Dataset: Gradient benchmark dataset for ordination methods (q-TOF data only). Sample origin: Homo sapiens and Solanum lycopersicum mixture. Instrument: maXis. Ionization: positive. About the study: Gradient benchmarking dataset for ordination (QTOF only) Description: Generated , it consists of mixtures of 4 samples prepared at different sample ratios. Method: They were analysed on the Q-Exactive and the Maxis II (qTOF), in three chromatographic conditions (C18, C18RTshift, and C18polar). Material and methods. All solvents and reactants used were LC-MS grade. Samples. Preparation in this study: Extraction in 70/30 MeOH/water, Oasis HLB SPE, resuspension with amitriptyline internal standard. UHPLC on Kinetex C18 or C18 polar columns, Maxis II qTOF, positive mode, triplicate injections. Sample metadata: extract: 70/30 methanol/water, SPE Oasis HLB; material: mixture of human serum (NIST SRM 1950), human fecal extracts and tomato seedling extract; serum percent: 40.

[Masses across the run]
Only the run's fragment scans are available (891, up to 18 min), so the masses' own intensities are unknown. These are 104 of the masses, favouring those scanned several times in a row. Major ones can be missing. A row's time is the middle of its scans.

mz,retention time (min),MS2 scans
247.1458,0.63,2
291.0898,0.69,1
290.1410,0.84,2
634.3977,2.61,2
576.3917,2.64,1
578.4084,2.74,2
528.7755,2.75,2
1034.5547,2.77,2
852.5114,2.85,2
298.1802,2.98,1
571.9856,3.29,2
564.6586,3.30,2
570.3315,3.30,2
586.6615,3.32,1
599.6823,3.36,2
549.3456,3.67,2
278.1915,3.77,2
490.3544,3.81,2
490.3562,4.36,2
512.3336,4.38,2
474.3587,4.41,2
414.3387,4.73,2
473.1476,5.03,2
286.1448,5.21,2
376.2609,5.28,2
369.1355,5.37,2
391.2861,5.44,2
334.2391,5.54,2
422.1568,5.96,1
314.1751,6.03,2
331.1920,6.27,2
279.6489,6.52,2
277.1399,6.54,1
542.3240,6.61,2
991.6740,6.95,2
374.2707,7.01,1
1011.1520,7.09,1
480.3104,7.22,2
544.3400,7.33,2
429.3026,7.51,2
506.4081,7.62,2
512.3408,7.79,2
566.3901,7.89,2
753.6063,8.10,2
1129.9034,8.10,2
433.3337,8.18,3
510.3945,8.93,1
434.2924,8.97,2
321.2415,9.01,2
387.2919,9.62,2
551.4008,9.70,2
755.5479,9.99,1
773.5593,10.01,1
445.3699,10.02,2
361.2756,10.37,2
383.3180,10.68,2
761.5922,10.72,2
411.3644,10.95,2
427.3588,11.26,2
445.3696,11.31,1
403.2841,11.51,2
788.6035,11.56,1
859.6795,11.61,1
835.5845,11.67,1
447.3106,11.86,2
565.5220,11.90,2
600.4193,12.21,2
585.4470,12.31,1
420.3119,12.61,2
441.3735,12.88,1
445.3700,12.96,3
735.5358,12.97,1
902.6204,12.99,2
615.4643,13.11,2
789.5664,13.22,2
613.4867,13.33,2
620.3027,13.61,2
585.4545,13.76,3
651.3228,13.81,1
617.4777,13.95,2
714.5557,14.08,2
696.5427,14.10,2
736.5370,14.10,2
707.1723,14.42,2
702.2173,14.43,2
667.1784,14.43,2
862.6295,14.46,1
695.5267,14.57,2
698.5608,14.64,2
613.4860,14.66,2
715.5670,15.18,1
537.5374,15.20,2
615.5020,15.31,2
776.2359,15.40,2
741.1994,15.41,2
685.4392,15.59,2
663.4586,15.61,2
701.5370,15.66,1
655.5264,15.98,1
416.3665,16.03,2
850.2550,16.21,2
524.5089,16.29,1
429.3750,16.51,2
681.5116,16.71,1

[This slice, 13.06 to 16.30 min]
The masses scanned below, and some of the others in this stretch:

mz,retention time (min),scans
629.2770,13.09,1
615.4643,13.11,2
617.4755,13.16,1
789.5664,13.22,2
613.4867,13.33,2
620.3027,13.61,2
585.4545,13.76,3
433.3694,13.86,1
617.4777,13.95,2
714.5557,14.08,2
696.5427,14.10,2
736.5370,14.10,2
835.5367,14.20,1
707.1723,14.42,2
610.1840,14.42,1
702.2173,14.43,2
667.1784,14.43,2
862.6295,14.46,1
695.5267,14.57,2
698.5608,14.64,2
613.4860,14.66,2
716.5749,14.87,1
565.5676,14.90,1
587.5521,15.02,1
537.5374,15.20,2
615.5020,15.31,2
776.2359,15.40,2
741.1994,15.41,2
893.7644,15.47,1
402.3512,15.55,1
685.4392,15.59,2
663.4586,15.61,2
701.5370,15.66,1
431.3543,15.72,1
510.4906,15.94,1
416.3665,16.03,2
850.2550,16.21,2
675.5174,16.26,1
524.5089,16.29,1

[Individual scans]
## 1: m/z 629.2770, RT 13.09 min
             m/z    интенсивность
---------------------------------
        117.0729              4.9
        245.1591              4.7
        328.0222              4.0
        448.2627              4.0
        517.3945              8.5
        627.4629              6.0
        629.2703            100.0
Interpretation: Best ion formula, uncertain: C36H38N4NaO5+. Another ion of the same compound would help confirm this.

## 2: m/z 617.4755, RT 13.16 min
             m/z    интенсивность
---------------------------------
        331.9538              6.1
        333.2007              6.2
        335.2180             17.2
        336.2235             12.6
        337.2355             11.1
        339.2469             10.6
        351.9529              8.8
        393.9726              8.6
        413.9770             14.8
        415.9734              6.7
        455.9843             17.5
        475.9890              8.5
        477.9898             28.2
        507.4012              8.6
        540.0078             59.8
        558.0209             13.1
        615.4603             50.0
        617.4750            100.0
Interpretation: Best ion formula, uncertain: C36H66NaO6+. This scan alone may not settle the call.

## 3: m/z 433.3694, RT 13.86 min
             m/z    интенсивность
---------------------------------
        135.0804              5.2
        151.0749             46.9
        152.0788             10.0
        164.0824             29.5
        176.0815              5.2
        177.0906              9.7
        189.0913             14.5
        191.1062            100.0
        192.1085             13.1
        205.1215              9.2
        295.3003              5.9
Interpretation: Best ion formula, uncertain: C28H49O3+.
Structure candidates for C28H48O3 [M+H]+, most likely first: 13'-Hydroxy-gamma-tocopherol, Cc1c(O)cc2c(c1C)OC(C)(CCCC(C)CCCC(C)CCCC(C)CO)CC2, p=10%; Cc1c(O)cc2c(c1C)OC(C)(CCCC(C)CCCC(C)CCCC(C)C)C(O)C2 (in silico), p=3%; Cc1cc(O)c(C)c2c1OC(C)(CCCC(C)CCCC(C)CCCC(C)CO)CC2 (in silico), p=3%; something else, p=84%
Peak formulas, by exact mass: 205.1215 C13H17O2+; 191.1062 C12H15O2+; 189.0913 C12H13O2+; 177.0906 C11H13O2+; 164.0824 C10H12O2+•; 151.0749 C9H11O2+; 135.0804 C9H11O+

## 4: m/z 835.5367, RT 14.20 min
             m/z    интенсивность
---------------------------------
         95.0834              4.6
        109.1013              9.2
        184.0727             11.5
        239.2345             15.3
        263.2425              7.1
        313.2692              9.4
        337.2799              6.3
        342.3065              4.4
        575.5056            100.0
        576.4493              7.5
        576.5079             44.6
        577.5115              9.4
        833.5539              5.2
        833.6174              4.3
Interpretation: Best ion formula, uncertain: C43H80O13P+. This scan alone may not settle the call.

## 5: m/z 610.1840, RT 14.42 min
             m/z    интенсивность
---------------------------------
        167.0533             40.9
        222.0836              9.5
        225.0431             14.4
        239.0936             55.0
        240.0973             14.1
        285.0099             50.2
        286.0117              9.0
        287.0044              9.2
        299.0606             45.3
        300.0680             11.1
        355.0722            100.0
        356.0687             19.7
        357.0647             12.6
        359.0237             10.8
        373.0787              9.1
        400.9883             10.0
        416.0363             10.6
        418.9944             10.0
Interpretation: Likely siloxane background ion. This scan alone may not settle the call.

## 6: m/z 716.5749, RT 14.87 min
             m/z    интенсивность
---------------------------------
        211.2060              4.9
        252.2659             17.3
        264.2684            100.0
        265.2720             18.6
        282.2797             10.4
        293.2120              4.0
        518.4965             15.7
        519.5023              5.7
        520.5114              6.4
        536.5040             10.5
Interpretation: Likely formula C40H77NO9 ([M+H]+, ion C40H78NO9+). This scan alone may not settle the call.
Peak formulas, by exact mass: 536.5040 C34H66NO3+; 264.2684 C18H34N+; 211.2060 C14H27O+

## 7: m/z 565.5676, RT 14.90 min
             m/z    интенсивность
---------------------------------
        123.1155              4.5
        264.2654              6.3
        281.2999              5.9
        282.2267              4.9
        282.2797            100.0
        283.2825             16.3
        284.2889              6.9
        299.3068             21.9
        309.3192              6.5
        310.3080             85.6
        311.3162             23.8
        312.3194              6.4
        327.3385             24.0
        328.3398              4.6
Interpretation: Ion formula C36H73N2O2+; adduct and structure open. This scan alone may not settle the call.

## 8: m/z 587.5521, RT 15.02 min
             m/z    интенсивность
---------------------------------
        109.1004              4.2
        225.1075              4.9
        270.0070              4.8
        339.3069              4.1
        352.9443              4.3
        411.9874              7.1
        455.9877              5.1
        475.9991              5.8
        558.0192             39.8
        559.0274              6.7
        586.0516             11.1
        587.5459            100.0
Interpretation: Ion formula C36H72N2NaO2+; adduct and structure open. Another ion of the same compound would help confirm this.

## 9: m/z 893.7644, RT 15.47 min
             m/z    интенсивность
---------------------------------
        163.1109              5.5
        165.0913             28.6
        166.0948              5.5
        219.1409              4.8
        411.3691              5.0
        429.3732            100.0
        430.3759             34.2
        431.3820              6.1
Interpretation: Ion formula C58H101O6+; adduct and structure open. This scan alone may not settle the call.
Peak formulas, by exact mass: 429.3732 C29H49O2+; 163.1109 C11H15O+

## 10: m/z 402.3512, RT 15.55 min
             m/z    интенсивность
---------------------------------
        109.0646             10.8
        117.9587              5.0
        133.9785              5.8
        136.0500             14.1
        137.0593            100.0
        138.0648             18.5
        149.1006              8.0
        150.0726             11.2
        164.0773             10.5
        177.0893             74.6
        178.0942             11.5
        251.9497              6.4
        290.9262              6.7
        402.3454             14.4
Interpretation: Ranked ion formulas (unconfirmed): C23H49NO2P+, score 0.18. Small ions: 109.0646 C7H9O+.

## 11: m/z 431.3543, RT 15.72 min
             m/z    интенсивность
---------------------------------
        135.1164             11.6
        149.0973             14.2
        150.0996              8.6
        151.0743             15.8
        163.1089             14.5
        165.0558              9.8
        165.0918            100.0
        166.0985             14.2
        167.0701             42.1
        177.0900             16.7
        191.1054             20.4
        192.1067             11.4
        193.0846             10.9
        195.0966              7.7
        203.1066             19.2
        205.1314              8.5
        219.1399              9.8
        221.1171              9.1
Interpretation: Best ion formula, uncertain: C28H47O3+. This scan alone may not settle the call.
Peak formulas, by exact mass: 221.1171 C13H17O3+; 203.1066 C13H15O2+; 193.0846 C11H13O3+; 191.1054 C12H15O2+; 177.0900 C11H13O2+; 167.0701 C9H11O3+; 166.0985 C10H14O2+•; 151.0743 C9H11O2+; 135.1164 C10H15+

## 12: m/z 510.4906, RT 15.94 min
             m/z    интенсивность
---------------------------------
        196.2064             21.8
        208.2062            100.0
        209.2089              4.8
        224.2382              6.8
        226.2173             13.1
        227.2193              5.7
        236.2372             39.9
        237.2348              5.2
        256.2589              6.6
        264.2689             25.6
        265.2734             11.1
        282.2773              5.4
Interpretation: Tentatively the lipid Cer 32:1;O2 (C32H63NO3, [M+H]+). This scan alone may not settle the call.
Peak formulas, by exact mass: 282.2773 C18H36NO+; 264.2689 C18H34N+; 236.2372 C16H30N+; 208.2062 C14H26N+

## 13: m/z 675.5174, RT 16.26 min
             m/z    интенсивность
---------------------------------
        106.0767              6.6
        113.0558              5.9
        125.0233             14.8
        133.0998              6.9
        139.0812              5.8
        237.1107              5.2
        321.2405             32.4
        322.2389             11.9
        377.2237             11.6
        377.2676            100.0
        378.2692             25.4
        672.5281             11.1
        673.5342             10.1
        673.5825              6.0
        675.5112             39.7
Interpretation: Small ions: 133.0998 C10H13+, 125.0233 C6H5O3+.

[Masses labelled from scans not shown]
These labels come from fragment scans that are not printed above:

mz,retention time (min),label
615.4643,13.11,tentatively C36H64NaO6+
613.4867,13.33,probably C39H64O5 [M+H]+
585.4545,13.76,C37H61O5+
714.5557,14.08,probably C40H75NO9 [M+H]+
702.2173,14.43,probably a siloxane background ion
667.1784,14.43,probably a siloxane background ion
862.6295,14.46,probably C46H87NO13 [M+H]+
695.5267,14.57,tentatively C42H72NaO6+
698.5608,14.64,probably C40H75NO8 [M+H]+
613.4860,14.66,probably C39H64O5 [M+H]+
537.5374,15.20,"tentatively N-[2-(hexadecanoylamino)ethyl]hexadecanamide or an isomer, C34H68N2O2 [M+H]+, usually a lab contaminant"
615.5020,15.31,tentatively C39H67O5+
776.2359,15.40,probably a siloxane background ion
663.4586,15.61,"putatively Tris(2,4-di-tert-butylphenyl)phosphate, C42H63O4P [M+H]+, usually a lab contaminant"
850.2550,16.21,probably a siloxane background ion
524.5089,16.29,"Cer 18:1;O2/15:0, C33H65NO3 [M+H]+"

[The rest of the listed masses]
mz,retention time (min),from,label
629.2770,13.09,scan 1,tentatively C36H38N4NaO5+
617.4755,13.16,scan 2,tentatively C36H66NaO6+
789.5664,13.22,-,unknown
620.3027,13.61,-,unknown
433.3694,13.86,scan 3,tentatively C28H49O3+
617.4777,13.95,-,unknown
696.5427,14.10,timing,probably [M+H-H2O]+ of the molecule that gives 714.5557 (C40H75NO9)
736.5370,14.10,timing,probably [M+Na]+ of the molecule that gives 714.5557 (C40H75NO9)
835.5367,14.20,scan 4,tentatively C43H80O13P+
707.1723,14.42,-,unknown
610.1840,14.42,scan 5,probably a siloxane background ion
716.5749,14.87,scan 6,probably C40H77NO9 [M+H]+
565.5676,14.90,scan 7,probably C36H73N2O2+
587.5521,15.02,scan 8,probably C36H72N2NaO2+
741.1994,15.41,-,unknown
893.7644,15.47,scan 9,probably C58H101O6+
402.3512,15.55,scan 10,unknown
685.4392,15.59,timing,"probably [M+Na]+ of the molecule that gives 663.4586 (putatively Tris(2,4-di-tert-butylphenyl)phosphate), usually a lab contaminant"
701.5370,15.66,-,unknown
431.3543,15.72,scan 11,tentatively C28H47O3+
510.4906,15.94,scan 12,"tentatively Cer 32:1;O2, C32H63NO3 [M+H]+"
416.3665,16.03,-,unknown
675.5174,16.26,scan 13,unknown

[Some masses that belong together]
- At 14.08 min, 3 masses probably come from one molecule, C40H75NO9: 714.5557 [M+H]+, 736.5370 [M+Na]+ and 696.5427 [M+H-H2O]+.
- At 15.61 min, 2 masses probably come from one molecule, putatively Tris(2,4-di-tert-butylphenyl)phosphate (C42H63O4P), usually a lab contaminant: 663.4586 [M+H]+ and 685.4392 [M+Na]+.